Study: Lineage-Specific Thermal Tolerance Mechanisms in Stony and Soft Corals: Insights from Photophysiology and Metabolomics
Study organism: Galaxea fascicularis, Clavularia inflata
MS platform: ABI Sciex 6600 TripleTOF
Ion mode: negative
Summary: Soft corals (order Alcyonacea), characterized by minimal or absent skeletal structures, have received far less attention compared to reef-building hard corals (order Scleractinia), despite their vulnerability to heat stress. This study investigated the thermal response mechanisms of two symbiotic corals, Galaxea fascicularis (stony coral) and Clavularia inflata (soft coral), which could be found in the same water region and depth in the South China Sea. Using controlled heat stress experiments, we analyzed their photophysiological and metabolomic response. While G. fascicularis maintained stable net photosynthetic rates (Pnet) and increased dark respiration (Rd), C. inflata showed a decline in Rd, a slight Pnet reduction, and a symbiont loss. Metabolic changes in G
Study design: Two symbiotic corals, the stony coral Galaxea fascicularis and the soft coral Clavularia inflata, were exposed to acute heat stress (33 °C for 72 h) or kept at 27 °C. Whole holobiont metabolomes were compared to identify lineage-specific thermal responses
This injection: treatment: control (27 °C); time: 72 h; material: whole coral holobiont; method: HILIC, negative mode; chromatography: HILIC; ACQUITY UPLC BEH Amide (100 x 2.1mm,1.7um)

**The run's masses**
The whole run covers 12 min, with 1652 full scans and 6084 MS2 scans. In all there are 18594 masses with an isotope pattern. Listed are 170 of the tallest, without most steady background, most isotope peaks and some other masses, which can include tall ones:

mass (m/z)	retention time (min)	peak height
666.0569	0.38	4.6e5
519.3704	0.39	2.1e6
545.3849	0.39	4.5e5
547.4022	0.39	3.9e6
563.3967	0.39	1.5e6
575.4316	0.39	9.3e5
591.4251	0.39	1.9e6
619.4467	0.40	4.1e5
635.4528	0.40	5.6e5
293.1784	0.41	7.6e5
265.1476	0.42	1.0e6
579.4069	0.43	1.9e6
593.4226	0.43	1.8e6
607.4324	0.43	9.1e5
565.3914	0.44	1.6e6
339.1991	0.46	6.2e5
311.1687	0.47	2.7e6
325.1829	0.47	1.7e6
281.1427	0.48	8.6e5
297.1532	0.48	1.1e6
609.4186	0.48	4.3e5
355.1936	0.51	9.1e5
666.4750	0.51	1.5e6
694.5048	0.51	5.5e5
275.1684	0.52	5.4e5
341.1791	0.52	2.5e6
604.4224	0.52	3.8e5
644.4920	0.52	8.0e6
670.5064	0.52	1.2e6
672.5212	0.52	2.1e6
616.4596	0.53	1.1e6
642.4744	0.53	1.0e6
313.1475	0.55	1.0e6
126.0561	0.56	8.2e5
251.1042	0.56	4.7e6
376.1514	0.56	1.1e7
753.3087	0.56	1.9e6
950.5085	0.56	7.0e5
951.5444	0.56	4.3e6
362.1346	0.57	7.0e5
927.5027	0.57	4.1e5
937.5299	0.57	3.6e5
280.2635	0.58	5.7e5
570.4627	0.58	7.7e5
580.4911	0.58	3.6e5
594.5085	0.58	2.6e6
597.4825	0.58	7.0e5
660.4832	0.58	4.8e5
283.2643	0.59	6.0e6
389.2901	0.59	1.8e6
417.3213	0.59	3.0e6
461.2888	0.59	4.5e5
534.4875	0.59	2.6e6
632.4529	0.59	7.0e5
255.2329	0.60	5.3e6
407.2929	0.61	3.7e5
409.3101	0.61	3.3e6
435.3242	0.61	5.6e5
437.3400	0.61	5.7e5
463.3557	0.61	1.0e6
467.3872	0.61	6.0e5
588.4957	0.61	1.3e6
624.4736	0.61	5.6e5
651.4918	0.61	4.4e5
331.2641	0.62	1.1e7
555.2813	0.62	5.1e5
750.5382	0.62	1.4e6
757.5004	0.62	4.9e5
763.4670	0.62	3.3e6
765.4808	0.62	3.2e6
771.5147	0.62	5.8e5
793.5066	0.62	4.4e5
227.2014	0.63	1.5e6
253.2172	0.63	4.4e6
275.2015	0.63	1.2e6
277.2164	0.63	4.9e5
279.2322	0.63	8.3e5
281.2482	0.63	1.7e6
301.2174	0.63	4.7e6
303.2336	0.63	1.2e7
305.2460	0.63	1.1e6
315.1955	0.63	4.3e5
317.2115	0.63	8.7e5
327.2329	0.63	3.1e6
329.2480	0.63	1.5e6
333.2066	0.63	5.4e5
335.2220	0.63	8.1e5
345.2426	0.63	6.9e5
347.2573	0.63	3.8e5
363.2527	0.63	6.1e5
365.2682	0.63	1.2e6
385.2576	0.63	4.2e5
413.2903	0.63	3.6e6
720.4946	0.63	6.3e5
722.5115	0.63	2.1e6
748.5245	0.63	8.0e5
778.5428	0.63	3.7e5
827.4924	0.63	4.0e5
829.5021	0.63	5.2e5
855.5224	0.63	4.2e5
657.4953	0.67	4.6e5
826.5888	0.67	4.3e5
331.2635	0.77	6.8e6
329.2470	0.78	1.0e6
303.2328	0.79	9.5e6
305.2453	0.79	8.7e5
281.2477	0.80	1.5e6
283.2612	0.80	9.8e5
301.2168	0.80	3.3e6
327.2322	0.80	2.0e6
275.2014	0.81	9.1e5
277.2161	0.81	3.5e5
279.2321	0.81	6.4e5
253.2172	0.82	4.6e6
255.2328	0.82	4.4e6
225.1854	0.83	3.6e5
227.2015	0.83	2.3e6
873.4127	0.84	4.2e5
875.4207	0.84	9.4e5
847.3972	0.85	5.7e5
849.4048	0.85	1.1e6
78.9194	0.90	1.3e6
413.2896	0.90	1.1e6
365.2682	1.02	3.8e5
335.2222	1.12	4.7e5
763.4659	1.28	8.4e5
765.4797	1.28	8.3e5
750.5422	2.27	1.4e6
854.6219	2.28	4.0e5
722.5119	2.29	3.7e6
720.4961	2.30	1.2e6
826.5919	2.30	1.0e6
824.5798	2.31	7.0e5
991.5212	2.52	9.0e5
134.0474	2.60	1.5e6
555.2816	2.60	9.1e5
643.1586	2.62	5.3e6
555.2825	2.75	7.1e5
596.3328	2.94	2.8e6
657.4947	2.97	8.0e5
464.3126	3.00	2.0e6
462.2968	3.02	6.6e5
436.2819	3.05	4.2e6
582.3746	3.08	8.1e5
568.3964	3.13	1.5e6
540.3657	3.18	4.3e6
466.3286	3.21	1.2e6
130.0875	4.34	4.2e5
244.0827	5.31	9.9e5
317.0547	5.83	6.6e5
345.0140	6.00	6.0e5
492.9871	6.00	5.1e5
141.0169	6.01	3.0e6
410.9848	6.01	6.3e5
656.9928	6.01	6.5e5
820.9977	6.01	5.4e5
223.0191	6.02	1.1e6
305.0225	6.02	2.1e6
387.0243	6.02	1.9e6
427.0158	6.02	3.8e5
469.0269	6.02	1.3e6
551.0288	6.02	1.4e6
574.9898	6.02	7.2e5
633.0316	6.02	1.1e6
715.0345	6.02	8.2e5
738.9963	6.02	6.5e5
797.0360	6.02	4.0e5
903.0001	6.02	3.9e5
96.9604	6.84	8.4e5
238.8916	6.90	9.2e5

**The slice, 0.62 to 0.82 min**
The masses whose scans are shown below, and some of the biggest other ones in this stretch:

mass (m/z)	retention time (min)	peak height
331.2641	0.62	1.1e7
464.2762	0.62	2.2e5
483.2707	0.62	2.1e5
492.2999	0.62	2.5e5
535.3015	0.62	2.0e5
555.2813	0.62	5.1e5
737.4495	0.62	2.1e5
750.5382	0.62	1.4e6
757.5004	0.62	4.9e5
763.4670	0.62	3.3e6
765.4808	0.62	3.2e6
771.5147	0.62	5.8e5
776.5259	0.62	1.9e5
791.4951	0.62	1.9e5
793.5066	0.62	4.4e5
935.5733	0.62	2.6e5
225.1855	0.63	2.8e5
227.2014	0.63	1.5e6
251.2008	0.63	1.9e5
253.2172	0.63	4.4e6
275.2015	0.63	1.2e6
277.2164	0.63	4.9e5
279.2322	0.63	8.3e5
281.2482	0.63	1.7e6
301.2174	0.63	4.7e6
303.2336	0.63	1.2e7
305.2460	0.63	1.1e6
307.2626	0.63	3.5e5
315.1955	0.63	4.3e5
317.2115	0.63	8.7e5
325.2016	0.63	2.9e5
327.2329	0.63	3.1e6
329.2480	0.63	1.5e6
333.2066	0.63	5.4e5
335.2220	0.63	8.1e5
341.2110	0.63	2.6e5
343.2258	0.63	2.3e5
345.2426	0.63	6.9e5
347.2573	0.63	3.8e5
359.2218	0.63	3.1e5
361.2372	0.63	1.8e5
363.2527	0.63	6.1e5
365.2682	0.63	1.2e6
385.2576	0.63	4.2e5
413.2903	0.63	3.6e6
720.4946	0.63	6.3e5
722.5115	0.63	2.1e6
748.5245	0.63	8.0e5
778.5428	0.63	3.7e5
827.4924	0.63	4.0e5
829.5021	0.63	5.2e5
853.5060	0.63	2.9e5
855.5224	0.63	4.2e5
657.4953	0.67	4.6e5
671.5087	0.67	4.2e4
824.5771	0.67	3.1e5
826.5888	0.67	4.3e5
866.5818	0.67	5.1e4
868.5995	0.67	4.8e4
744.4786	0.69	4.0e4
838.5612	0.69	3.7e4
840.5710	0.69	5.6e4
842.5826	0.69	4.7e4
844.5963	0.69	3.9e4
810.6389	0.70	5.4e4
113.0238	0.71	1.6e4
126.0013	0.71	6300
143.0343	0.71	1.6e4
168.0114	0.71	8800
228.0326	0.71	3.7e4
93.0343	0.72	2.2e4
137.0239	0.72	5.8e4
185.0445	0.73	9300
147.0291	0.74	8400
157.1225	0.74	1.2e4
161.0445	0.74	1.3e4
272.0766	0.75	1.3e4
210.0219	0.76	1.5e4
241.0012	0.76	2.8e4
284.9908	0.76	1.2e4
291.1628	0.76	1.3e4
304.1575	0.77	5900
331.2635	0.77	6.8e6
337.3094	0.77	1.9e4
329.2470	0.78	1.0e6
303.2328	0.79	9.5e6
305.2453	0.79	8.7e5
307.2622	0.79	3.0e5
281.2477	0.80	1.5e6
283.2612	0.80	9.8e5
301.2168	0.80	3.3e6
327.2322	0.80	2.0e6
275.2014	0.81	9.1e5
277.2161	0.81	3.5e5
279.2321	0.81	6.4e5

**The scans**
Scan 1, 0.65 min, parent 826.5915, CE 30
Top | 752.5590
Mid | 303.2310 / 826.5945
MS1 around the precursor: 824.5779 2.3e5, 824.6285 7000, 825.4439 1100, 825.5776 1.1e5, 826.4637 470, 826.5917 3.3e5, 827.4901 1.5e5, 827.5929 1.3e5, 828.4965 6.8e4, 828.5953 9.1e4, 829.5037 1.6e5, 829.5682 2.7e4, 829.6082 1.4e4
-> C46H85NO9P-; most likely C44H82NO7P as [M+CH3COO]-. No structure assigned. Estimated probability 0.92. Class: Glycerophospholipids.
Fragment ions: 303.2310 C20H31O2-; 752.5590 C43H79NO7P-; 826.5945 precursor

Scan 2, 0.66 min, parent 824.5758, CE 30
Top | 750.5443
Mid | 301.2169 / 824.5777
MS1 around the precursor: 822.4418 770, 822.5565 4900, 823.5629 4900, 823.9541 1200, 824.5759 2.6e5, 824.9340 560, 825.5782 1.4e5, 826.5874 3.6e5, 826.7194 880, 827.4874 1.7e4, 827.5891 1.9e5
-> Ion formula C46H83NO9P-; adduct and structure open. Estimated probability 0.99.
Fragment ions: 301.2169 C20H29O2-; 750.5443 C43H77NO7P-; 824.5777 precursor

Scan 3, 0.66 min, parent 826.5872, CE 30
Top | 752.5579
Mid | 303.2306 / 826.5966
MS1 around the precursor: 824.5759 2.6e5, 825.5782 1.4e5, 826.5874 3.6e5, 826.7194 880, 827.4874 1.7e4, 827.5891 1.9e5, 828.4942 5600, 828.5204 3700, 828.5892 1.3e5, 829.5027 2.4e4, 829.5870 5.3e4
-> C46H85NO9P-; most likely C44H82NO7P as [M+CH3COO]-. No structure assigned. Estimated probability 0.92.
Fragment ions: 303.2306 C20H31O2-; 752.5579 C43H79NO7P-; 826.5966 precursor

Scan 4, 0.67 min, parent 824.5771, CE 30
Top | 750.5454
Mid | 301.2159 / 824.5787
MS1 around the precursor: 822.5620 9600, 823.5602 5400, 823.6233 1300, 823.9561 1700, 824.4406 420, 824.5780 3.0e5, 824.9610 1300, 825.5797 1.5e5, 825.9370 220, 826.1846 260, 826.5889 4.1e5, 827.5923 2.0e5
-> Ion formula C46H83NO9P-; adduct and structure open. Estimated probability 0.99. Class: Glycerophospholipids.
Fragment ions: 301.2159 C20H29O2-; 750.5454 C43H77NO7P-; 824.5787 precursor

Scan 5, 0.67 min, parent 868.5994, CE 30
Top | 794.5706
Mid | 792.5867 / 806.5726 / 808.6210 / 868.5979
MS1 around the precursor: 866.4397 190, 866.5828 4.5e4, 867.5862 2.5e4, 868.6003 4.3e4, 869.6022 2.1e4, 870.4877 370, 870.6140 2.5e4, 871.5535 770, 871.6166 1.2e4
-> Best ion formula, uncertain: C48H87NO10P-. Estimated probability 0.82.
Fragment ions: 792.5867 C46H83NO7P-; 794.5706 C45H81NO8P-; 868.5979 precursor

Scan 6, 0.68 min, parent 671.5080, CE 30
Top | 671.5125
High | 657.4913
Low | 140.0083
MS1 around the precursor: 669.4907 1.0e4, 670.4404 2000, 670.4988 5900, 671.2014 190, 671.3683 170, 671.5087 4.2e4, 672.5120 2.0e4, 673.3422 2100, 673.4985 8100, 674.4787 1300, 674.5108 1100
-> Best ion formula, uncertain: C37H72N2O6P-. This scan alone may not settle the call.

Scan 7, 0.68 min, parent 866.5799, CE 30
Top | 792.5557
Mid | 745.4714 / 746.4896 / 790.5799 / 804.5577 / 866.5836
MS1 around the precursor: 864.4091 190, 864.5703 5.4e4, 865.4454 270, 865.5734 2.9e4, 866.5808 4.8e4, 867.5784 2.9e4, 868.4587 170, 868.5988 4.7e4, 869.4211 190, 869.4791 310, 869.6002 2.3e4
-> Best ion formula, uncertain: C48H83NO10P-. Estimated probability 0.87. Class: Glycerophospholipids. What was isolated is the M+2 isotope of that ion.

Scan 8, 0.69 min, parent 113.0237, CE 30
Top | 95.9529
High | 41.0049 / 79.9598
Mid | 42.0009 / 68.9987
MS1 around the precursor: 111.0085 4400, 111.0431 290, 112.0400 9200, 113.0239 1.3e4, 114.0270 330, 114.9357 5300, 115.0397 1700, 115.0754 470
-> Best ion formula, uncertain: C5H5O3-. This scan alone may not settle the call. Some main peaks are unassigned, so the spectrum may be mixed.

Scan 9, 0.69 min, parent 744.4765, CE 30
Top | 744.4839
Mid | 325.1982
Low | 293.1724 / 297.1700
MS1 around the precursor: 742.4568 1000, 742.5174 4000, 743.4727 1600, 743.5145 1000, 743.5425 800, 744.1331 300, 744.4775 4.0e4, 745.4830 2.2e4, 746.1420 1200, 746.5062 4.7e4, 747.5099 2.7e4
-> Tentatively CCCCCCCCCCCCCCC=COCC(COP(=O)(O)OCCN)OC(=O)CC=CCC1C(O)CC(O)C1C=CC(O)CCCCC or a related isomer (C39H72NO10P, [M-H]-). Estimated probability 0.50.
Possible structures for C39H72NO10P [M-H]- (probability): CCCCCCCCCCCCCCC=COCC(COP(=O)(O)OCCN)OC(=O)CC=CCC1C(O)CC(O)C1C=CC(O)CCCCC: 0.23; CCCCCCCCCCCCCCC=COC(COC(=O)CC=CCC1C(O)CC(O)C1C=CC(O)CCCCC)COP(=O)(O)OCCN: 0.23; not listed: 0.54
Fragment ions: 297.1700 C16H25O5-; 325.1982 C25H25-; 744.4839 precursor

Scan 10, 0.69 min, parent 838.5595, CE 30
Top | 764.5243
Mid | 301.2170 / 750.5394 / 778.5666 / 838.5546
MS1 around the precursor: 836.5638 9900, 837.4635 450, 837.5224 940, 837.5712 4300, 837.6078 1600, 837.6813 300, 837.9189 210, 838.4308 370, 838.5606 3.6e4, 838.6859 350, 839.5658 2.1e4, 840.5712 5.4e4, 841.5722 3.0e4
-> Best ion formula, uncertain: C46H81NO10P-. This spectrum alone may not be enough to confirm it. Estimated probability 0.73.
Fragment ions: 301.2170 C20H29O2-; 750.5394 C43H77NO7P-; 764.5243 C43H75NO8P-; 838.5546 precursor

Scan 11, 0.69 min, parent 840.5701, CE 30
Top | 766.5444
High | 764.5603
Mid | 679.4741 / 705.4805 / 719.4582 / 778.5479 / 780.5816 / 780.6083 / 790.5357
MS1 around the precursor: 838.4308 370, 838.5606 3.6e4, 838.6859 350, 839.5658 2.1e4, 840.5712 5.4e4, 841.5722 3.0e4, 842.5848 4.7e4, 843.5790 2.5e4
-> Best ion formula, uncertain: C46H83NO10P-. This scan alone may not settle the call.

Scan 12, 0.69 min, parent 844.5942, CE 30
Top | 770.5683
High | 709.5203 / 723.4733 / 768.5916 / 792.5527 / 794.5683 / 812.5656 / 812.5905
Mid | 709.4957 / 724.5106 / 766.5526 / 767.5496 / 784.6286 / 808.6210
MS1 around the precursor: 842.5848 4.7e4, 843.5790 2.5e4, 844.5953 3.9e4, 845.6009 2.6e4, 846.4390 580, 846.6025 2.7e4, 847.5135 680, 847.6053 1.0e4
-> Best ion formula, uncertain: C46H85NO10P-. What was isolated is the M+2 isotope of that ion. Estimated probability 0.71.

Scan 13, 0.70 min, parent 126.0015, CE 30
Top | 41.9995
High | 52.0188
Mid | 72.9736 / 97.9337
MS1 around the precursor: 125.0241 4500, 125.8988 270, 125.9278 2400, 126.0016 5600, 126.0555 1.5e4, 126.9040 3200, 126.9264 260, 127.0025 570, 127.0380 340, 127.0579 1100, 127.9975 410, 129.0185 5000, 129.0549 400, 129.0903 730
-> C5H4NOS-; most likely C5H5NOS as [M-H]-. No structure assigned. Estimated probability 0.78. The spectrum may be mixed.
Possible structures for C5H5NOS [M-H]- (probability): 2-ethenyl-1,3-oxazole-4-thione, C=CC1=NC(=S)CO1: 0.10; 2-ethenylidene-1,3-thiazolidin-4-one, C=C=C1NC(=O)CS1: 0.04; not listed: 0.86
Fragment ions: 41.9995 CNO-; 52.0188 C3H2N-

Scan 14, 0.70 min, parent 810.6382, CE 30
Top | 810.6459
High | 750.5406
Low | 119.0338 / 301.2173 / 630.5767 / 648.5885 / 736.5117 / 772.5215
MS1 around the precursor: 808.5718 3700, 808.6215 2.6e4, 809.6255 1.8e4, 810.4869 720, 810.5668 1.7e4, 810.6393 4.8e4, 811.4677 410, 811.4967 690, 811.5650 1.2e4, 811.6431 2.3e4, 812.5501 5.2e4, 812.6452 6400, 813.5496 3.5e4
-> Losses from the precursor: C6H10O5 to 648.5885, C6H12O6 to 630.5767. No formula scored well. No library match.

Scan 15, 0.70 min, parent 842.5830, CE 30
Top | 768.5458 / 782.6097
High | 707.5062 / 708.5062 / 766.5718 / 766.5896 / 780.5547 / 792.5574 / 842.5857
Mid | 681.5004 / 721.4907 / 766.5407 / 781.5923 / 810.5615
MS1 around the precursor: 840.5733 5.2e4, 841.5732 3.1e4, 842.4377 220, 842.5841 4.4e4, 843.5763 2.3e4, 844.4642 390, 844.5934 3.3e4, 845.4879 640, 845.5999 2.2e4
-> Best ion formula, uncertain: C46H83NO10P-. What was isolated is the M+2 isotope of that ion.

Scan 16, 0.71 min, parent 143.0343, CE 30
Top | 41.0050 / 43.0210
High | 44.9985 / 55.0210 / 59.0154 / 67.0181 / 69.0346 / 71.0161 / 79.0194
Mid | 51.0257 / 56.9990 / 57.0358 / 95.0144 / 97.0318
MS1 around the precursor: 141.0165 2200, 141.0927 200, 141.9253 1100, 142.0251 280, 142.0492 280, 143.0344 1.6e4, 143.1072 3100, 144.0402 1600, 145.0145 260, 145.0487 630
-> Ion formula C6H7O4-; adduct and structure open. May be an in-source fragment. Some main peaks are unassigned, so the spectrum may be mixed.

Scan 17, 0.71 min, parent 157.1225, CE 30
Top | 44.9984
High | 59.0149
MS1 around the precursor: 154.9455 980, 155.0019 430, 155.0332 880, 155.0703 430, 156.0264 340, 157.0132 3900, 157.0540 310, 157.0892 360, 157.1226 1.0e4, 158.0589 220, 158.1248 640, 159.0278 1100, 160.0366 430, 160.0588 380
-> Best ion formula, uncertain: C9H17O2-. Estimated probability 0.80.
Fragment ions: 44.9984 CHO2-; 59.0149 C2H3O2-

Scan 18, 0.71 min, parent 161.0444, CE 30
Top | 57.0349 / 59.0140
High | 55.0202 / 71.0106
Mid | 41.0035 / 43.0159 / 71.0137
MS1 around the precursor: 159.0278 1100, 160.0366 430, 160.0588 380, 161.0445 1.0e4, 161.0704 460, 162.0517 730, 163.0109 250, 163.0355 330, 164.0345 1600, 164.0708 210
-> Ion formula C6H9O5-; adduct and structure open. Estimated probability 1.00.
Fragment ions: 41.0035 C2HO-; 57.0349 C3H5O-; 59.0140 C2H3O2-; 71.0137 C3H3O2-

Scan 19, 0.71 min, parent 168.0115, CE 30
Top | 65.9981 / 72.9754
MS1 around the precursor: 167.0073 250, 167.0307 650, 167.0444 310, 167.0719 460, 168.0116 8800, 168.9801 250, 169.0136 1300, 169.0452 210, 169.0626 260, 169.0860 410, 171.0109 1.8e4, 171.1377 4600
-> Best ion formula, uncertain: C7H4NO4-. What was isolated is the M+2 isotope of that ion.

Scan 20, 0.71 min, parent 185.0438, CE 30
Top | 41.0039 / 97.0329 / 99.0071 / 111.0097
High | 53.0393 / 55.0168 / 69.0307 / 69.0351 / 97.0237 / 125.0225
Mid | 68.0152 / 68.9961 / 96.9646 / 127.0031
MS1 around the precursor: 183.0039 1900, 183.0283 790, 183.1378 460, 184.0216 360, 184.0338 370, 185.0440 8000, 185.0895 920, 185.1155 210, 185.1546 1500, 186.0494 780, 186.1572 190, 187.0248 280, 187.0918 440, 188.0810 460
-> Ion formula C8H9O5-; adduct and structure open. This scan alone may not settle the call. Some main peaks are unassigned, so the spectrum may be mixed.

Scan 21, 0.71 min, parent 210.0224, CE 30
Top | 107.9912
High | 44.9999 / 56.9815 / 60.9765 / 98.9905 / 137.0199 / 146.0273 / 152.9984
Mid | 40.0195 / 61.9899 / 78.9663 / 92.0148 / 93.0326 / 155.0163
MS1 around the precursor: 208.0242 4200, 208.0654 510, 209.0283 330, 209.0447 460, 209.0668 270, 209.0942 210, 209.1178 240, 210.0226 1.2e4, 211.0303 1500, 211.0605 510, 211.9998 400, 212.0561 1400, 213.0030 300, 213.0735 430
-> Best ion formula, uncertain: C9H8NO3S-. This scan alone may not settle the call. Estimated probability 0.75.
Fragment ions: 40.0195 C2H2N-; 56.9815 C2HS-; 60.9765 CHOS-; 98.9905 C4H3OS-; 155.0163 C7H7O2S-

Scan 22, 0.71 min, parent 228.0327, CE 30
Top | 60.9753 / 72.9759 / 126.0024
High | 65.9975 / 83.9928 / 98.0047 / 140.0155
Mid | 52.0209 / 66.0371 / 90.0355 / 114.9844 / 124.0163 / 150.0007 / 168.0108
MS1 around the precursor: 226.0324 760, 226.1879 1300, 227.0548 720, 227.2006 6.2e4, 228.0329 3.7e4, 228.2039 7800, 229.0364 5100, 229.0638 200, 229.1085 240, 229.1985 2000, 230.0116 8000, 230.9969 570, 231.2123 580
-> C9H10NO4S-; most likely C9H11NO4S as [M-H]-. No structure assigned. Estimated probability 0.89.
Fragment ions: 60.9753 CHOS-; 65.9975 C3NO-; 72.9759 C2HOS-; 90.0355 C6H4N-; 126.0024 C5H4NOS-; 150.0007 C7H4NOS-

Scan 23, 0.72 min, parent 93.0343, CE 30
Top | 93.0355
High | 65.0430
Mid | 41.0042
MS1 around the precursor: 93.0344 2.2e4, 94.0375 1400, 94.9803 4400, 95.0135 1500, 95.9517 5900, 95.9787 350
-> Ion formula C6H5O-; adduct and structure open. This scan alone may not settle the call.

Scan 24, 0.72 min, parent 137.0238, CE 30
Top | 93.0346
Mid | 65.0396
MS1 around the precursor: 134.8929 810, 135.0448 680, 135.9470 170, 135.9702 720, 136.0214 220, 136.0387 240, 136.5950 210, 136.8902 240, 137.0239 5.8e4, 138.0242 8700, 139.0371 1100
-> Ion formula C7H5O3-; adduct and structure open. Estimated probability 0.99.
Fragment ions: 65.0396 C5H5-; 93.0346 C6H5O-

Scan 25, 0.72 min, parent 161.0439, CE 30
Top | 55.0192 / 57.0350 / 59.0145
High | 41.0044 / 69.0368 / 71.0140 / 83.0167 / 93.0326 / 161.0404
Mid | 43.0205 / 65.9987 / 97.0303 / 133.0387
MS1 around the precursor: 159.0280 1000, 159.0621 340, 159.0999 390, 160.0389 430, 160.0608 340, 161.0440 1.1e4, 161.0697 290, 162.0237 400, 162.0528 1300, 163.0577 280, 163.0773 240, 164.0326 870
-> Ion formula C6H9O5-; adduct and structure open. Estimated probability 1.00.
Fragment ions: 41.0044 C2HO-; 55.0192 C3H3O-; 57.0350 C3H5O-; 59.0145 C2H3O2-; 71.0140 C3H3O2-; 97.0303 C5H5O2-

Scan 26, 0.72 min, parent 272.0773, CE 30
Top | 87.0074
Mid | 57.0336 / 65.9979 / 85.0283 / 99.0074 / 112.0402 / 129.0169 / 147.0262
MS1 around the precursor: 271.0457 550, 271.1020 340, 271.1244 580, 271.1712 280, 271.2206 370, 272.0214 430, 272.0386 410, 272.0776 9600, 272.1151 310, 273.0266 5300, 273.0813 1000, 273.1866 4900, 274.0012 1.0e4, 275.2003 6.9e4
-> Best ion formula, uncertain: C11H14NO7-. This ion alone may not settle the call.

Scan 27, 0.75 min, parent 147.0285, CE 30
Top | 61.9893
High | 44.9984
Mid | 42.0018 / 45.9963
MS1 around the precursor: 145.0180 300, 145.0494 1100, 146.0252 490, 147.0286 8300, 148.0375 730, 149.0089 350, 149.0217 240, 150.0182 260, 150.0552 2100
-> Best ion formula, uncertain: C5H7O5-. Some main peaks are unassigned, so the spectrum may be mixed.

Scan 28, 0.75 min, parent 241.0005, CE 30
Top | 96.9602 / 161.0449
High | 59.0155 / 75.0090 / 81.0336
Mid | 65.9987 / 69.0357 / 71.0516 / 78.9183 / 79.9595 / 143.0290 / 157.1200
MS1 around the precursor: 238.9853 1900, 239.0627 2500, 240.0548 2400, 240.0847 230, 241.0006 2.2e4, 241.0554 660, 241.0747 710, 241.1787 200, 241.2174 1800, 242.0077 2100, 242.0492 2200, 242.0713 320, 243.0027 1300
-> Losses from the precursor: SO3 to 161.0449. Low-mass fragments fit 75.0090 C2H3O3-. Ranked ion formulas (unconfirmed): C6H9O8S- 0.33. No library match.

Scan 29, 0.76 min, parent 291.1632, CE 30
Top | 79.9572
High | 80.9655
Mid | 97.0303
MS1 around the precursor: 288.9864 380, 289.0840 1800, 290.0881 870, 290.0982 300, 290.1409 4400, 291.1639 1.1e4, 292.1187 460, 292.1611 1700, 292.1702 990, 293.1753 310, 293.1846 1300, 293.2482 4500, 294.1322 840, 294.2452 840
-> Ranked ion formulas (unconfirmed): C14H27O4S- 0.69. If right, neutral C14H28O4S, [M-H]-. Assuming C14H27O4S-: assigned product ions: 97.0303 C5H5O2-, 80.9655 HO3S-. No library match.

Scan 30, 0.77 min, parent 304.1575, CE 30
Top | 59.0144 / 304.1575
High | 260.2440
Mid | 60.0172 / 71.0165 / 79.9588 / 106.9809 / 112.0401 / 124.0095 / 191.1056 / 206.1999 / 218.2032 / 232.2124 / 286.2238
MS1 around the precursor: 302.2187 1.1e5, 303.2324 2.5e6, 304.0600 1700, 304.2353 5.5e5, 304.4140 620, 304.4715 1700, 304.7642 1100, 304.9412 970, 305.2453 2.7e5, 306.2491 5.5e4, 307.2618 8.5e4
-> Low-mass fragments fit 112.0401 C5H6NO2-, 59.0144 C2H3O2-. No formula scored well. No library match. The spectrum may be mixed.

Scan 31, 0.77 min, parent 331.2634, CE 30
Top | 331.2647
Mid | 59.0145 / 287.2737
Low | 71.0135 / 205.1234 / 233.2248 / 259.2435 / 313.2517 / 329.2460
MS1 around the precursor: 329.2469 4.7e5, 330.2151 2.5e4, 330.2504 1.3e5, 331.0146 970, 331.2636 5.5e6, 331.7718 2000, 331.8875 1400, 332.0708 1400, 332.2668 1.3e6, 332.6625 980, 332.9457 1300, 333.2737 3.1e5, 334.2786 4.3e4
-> Ion formula C22H35O2-; adduct and structure open. Estimated probability 1.00. Class: Fatty Acyls.
Fragment ions: 59.0145 C2H3O2-; 71.0135 C3H3O2-; 205.1234 C13H17O2-; 259.2435 C19H31-; 287.2737 C21H35-; 313.2517 C22H33O-; 331.2647 precursor

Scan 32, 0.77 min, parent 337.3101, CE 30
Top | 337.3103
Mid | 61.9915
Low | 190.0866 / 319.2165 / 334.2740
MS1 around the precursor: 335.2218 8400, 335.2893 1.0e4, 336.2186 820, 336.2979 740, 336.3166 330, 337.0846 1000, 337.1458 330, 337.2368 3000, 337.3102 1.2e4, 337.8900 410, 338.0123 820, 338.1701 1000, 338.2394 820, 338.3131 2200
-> Best ion formula, uncertain: C22H41O2-.

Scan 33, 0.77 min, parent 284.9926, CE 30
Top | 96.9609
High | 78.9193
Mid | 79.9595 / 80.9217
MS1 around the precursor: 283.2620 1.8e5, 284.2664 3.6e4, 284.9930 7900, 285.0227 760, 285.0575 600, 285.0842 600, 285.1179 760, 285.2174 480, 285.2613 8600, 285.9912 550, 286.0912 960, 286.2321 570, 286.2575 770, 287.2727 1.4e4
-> Ranked ion formulas (unconfirmed): C7H11O8P2- 0.20. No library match. The spectrum may be mixed.

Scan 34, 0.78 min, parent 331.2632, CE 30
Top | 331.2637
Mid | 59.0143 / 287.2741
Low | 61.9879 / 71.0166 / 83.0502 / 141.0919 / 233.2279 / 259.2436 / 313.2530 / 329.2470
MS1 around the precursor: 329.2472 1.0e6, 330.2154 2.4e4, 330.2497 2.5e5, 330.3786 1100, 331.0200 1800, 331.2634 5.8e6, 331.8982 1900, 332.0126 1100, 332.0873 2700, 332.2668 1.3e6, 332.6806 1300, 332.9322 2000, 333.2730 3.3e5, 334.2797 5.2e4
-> Ion formula C22H35O2-; adduct and structure open. Estimated probability 1.00. Class: Fatty Acyls.
Fragment ions: 59.0143 C2H3O2-; 83.0502 C5H7O-; 141.0919 C8H13O2-; 233.2279 C17H29-; 259.2436 C19H31-; 287.2741 C21H35-; 313.2530 C22H33O-; 331.2637 precursor

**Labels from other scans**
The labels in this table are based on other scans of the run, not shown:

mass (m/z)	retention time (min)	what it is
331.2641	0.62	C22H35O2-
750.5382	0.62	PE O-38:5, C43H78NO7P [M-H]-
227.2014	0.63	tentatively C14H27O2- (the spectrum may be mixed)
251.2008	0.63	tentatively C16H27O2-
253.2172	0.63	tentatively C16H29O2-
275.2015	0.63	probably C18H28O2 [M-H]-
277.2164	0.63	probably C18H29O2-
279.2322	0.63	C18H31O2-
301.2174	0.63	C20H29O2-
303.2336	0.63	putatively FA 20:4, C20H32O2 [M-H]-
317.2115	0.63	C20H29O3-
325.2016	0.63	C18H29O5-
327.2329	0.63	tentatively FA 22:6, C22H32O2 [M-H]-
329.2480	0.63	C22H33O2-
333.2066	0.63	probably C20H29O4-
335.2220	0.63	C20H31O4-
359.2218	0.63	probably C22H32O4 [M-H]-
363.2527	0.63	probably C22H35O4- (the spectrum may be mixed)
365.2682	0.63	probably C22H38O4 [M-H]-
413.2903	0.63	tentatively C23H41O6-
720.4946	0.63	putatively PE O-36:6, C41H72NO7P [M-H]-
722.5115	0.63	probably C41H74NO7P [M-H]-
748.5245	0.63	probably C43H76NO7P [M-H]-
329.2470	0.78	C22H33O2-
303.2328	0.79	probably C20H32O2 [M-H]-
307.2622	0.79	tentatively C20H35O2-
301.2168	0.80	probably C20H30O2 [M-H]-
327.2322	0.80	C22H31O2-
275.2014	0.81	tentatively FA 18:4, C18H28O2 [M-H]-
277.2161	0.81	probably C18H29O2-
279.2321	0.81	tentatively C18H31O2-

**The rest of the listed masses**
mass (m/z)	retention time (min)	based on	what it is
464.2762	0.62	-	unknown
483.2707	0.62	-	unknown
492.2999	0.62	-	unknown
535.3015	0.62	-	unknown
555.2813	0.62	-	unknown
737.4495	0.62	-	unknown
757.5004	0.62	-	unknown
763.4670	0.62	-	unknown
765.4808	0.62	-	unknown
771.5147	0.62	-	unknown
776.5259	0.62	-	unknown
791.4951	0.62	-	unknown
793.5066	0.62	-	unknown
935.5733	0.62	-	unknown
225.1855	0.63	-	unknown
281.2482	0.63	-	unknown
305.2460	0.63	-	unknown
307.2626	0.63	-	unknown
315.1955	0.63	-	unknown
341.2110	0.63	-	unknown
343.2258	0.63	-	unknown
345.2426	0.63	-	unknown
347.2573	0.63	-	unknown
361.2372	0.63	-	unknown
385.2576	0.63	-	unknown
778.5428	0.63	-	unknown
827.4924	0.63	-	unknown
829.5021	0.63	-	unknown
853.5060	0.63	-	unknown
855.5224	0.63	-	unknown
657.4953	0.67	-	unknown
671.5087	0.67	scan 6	tentatively C37H72N2O6P-
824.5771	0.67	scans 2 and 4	C46H83NO9P-
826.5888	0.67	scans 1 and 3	probably C44H82NO7P [M+CH3COO]-
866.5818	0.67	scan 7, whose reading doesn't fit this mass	unknown
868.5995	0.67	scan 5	tentatively C48H87NO10P-
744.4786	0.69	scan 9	tentatively CCCCCCCCCCCCCCC=COCC(COP(=O)(O)OCCN)OC(=O)CC=CCC1C(O)CC(O)C1C=CC(O)CCCCC or an isomer, C39H72NO10P [M-H]-
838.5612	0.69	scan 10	tentatively C46H81NO10P-
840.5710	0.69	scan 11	tentatively C46H83NO10P-
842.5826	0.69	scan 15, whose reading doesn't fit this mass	unknown
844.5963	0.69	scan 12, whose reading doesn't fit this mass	unknown
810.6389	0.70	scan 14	unknown
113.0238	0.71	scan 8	tentatively C5H5O3- (the spectrum may be mixed)
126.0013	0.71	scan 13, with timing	C5H4NOS-, probably an in-source fragment of the molecule that gives 228.0326 (C9H11NO4S)
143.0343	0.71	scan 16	probably C6H7O4- (the spectrum may be mixed)
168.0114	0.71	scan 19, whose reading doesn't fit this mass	unknown
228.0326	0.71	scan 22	probably C9H11NO4S [M-H]-
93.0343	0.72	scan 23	probably C6H5O-
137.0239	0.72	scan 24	C7H5O3-
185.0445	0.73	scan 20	probably C8H9O5- (the spectrum may be mixed)
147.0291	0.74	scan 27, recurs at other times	tentatively C5H7O5- (the spectrum may be mixed) (perhaps background, or a peak's tail)
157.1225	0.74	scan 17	tentatively C9H17O2-
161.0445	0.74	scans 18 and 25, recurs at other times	C6H9O5- (perhaps background, or a peak's tail)
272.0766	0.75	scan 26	tentatively C11H14NO7-
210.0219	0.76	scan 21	tentatively C9H8NO3S-
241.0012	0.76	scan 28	unknown
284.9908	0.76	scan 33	unknown
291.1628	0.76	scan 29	unknown
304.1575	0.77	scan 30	unknown
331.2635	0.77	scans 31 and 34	C22H35O2-
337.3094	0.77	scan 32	tentatively C22H41O2-
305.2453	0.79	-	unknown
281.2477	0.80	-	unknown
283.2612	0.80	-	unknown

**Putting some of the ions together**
- At 0.71 min, 2 masses probably come from one molecule, C9H11NO4S: 228.0326 [M-H]- and 126.0013 fragment.